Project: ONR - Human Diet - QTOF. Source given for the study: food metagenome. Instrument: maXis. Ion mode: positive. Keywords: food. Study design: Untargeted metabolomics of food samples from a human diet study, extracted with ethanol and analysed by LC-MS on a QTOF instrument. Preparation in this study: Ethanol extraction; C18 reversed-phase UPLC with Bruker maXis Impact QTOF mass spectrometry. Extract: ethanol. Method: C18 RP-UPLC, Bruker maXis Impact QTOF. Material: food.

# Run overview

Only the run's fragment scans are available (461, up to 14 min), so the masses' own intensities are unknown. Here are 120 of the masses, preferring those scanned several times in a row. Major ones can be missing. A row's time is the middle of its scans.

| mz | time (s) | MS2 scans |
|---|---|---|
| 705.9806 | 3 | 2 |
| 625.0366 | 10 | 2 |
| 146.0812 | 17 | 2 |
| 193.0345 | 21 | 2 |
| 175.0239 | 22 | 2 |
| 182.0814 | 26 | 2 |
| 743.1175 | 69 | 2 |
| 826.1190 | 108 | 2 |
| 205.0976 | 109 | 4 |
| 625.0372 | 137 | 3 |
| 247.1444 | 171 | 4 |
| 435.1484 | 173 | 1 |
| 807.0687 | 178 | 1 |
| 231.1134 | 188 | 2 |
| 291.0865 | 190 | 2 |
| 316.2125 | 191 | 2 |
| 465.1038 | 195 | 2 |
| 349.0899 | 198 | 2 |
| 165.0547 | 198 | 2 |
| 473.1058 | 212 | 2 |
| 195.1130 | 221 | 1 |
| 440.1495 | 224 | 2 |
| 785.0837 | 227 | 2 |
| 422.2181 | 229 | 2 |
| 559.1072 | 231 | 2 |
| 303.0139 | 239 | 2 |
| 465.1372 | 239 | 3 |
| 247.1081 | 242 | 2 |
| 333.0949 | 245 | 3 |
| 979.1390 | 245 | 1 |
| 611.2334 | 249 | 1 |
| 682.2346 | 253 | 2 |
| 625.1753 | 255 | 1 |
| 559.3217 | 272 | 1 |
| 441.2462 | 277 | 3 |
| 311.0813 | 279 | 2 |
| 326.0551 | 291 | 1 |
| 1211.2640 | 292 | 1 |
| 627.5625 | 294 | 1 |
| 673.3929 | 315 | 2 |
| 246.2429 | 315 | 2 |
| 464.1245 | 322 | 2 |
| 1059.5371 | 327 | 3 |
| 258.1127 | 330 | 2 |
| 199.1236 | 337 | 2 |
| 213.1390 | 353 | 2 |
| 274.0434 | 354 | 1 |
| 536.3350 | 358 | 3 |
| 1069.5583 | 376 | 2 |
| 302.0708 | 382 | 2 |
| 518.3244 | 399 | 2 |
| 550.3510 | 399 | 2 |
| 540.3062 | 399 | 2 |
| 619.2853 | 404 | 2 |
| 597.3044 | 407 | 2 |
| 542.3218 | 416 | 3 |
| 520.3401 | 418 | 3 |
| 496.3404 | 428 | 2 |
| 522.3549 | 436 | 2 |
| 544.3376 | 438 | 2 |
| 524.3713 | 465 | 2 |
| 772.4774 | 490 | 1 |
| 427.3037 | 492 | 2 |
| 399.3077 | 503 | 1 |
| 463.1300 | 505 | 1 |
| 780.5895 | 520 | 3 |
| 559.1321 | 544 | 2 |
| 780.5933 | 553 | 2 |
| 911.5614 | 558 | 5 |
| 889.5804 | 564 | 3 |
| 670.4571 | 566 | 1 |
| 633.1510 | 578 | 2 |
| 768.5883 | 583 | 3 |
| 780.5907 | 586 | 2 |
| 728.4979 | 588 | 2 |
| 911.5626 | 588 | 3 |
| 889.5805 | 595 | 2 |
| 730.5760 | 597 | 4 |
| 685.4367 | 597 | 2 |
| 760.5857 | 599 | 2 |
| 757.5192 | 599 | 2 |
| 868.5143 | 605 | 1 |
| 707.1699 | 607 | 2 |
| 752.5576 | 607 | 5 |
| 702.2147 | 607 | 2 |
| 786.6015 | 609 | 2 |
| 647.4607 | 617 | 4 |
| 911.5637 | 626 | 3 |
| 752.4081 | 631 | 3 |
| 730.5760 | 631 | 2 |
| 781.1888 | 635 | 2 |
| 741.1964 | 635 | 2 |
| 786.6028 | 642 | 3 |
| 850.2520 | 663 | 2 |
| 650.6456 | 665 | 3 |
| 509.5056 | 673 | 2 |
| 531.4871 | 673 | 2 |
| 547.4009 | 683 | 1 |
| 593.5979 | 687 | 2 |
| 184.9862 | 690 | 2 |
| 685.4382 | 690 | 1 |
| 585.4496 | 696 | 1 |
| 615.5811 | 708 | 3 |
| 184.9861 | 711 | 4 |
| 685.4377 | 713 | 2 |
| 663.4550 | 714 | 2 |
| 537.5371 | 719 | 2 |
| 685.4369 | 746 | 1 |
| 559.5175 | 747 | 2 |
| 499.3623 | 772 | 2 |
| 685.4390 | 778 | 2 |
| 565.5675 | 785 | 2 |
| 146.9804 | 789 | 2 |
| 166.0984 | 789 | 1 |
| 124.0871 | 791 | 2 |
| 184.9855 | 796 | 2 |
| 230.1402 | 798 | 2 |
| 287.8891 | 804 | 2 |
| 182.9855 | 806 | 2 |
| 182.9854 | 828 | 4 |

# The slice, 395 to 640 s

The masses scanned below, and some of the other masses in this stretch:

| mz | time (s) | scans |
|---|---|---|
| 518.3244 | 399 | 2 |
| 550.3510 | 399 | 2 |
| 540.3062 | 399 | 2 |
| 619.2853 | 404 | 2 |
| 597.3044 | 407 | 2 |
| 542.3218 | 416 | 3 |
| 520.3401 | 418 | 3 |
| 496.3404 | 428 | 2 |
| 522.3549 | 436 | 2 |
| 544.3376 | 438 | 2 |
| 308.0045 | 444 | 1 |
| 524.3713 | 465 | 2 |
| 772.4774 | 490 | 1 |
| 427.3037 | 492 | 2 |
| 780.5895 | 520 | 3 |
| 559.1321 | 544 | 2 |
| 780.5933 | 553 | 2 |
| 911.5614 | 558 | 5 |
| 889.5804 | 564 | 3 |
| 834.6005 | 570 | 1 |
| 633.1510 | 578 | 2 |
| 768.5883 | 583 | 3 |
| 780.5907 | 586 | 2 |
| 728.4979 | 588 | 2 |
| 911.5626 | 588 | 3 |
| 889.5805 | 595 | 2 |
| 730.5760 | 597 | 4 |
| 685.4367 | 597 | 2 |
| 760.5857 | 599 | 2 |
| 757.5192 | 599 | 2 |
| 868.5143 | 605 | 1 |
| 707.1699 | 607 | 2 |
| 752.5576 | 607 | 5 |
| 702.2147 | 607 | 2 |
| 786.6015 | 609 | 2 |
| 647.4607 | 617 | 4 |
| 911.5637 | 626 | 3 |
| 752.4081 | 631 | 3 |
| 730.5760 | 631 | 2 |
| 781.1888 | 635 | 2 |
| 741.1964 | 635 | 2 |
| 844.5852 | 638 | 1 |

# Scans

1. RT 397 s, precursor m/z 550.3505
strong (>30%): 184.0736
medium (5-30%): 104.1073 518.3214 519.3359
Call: Probably PC 19:1, C27H52NO8P, as [M+H]+. Confidence 0.74.

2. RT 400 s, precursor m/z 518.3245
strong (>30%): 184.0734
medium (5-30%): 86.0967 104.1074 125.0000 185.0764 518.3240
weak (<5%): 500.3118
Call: Lipid: LPC 18:3 (C26H48NO7P, [M+H]+).

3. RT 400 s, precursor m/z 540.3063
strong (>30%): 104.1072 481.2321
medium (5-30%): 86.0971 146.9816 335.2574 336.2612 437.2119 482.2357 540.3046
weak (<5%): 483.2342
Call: Comes out with scan 2, and the two masses fit one molecule, C26H48NO7P, as [M+H]+ there and [M+Na]+ here. So this ion is probably C26H48NNaO7P+.

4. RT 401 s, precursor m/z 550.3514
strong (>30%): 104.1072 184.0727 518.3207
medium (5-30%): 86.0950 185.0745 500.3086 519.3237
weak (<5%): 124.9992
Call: Probably PC 19:1, C27H52NO8P, as [M+H]+. Confidence 0.74.

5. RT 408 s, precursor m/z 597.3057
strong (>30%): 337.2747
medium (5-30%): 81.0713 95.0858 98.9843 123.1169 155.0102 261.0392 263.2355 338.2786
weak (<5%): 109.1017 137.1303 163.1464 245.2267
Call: A weak lead: LPI 18:2, C27H49O12P, [M+H]+. Confidence 0.66.

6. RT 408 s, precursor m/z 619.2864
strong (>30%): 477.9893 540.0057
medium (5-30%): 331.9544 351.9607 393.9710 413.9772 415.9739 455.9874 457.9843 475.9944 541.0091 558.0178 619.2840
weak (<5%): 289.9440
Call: Appears at about the same time as scan 5, and the two masses fit one molecule, C27H49O12P, as [M+H]+ there and [M+Na]+ here. That would make the ion C27H49NaO12P+.

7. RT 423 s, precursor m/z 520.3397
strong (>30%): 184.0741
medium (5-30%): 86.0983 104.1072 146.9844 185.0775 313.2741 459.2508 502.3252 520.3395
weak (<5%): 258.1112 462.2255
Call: Peaks explained: 184.0741 C5H15NO4P+, 146.9844 C4H4O4P+, 104.1072 C5H14NO+. A weak lead: LPC 18:2, C26H50NO7P, [M+H]+. Confidence 0.54.

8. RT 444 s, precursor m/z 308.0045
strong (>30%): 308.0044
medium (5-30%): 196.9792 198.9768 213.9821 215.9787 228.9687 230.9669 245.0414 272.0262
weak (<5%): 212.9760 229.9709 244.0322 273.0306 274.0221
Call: C15H8Cl2FNO, seen as [M+H]+; assigned to Quinoxyfen, Fc1ccc(Oc2ccnc3cc(Cl)cc(Cl)c23)cc1.

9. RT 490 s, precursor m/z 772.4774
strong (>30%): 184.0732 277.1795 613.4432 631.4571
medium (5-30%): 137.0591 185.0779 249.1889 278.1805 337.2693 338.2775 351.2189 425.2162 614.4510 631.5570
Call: Neutral losses: C2H8NO4P to 631.4571.

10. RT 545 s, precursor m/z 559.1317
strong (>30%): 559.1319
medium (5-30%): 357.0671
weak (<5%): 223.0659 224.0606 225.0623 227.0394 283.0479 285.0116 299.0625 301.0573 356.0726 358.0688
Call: Reads as siloxane background ion. This scan alone may not settle the call. Confidence 0.93.

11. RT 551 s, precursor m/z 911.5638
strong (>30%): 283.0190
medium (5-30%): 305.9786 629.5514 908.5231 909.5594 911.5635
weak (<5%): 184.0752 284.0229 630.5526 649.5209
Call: C47H85NaO13P+; most likely C47H85O13P as [M+Na]+. No structure assigned. Confidence 0.90. Class: Glycerophospholipids.

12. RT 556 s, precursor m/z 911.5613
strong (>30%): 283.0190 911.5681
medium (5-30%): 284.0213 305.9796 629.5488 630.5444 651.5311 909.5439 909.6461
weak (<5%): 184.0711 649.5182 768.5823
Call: C47H85NaO13P+; most likely C47H85O13P as [M+Na]+. No structure assigned. Confidence 0.90.

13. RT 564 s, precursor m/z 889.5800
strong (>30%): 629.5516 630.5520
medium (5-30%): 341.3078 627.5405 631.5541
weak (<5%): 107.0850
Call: A weak lead: PI 38:3, C47H85O13P, [M+H]+. Confidence 0.57.

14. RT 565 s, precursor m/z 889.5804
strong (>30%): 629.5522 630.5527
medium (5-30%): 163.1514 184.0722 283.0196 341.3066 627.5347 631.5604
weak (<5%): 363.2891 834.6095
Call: A weak lead: PI 38:3, C47H85O13P, [M+H]+. Confidence 0.58.

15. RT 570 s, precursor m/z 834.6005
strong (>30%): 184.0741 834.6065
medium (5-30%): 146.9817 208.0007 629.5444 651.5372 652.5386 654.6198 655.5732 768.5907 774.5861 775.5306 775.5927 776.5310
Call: Probably PC 40:6, C48H84NO8P, as [M+H]+. This scan alone may not settle the call. Confidence 0.87.

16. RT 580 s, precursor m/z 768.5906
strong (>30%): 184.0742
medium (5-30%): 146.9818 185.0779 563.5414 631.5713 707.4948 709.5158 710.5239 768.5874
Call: Neutral losses: C3H9N to 709.5158. Probably PC O-36:4, C44H82NO7P, as [M+H]+. This scan alone may not settle the call. Confidence 0.82.

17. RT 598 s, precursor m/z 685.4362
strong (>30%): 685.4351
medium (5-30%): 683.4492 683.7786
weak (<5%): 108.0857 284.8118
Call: Best ion formula, uncertain: C42H63NaO4P+. This ion alone may not settle the call.

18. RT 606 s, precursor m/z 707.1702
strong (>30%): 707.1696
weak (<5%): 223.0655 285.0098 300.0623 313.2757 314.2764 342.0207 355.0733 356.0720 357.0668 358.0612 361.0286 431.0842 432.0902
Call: No confident match or formula.

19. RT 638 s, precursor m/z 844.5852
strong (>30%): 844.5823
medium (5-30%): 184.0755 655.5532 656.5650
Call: Best ion formula, uncertain: C49H83NO8P+.

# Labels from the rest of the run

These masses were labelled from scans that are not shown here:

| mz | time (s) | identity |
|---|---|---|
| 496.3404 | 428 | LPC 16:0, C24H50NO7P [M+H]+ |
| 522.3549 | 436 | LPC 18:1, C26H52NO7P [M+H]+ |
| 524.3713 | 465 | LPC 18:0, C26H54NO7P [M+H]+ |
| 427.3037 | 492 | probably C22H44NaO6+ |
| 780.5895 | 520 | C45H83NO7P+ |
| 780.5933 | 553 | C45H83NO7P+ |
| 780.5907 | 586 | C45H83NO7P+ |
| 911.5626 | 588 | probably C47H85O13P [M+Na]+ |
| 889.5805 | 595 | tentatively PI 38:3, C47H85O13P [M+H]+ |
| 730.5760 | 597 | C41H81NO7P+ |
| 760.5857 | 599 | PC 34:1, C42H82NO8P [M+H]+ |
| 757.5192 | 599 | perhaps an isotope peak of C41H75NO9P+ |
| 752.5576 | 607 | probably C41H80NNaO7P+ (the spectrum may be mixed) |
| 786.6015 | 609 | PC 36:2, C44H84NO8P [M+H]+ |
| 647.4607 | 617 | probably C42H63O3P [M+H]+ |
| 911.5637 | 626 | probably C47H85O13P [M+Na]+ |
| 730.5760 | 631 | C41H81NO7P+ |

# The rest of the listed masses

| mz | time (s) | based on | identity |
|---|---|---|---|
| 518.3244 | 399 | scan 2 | LPC 18:3, C26H48NO7P [M+H]+ |
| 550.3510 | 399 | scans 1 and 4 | likely PC 19:1, C27H52NO8P [M+H]+ |
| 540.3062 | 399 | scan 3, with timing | probably [M+Na]+ of the molecule that gives 518.3244 (LPC 18:3) |
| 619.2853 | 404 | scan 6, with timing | probably [M+Na]+ of the molecule that gives 597.3044 (tentatively LPI 18:2) |
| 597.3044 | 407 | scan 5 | tentatively LPI 18:2, C27H49O12P [M+H]+ |
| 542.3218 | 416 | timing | probably [M+Na]+ of the molecule that gives 520.3401 (tentatively LPC 18:2) |
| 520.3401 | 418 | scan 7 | tentatively LPC 18:2, C26H50NO7P [M+H]+ |
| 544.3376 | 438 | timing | probably [M+Na]+ of the molecule that gives 522.3549 (LPC 18:1) |
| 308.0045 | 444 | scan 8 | likely Quinoxyfen, C15H8Cl2FNO [M+H]+ |
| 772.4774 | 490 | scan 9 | unassigned |
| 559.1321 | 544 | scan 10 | probably a siloxane background ion |
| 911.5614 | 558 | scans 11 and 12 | probably C47H85O13P [M+Na]+ |
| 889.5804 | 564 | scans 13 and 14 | tentatively PI 38:3, C47H85O13P [M+H]+ |
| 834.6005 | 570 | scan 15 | likely PC 40:6, C48H84NO8P [M+H]+ |
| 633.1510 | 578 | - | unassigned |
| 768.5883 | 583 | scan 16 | likely PC O-36:4, C44H82NO7P [M+H]+ |
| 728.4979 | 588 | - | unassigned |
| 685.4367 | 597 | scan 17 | tentatively C42H63NaO4P+ |
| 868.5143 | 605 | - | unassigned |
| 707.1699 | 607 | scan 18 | unassigned |
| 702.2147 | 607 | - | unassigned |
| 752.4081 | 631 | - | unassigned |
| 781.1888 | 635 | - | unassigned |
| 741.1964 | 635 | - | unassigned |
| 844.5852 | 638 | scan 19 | tentatively C49H83NO8P+ |

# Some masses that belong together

- At 399 s, 2 masses probably come from one molecule, LPC 18:3 (C26H48NO7P): 518.3244 [M+H]+ and 540.3062 [M+Na]+.
- At 407 s, 2 masses probably come from one molecule, tentatively LPI 18:2 (C27H49O12P): 597.3044 [M+H]+ and 619.2853 [M+Na]+.
- At 418 s, 2 masses probably come from one molecule, tentatively LPC 18:2 (C26H50NO7P): 520.3401 [M+H]+ and 542.3218 [M+Na]+.
- At 436 s, 2 masses probably come from one molecule, LPC 18:1 (C26H52NO7P): 522.3549 [M+H]+ and 544.3376 [M+Na]+.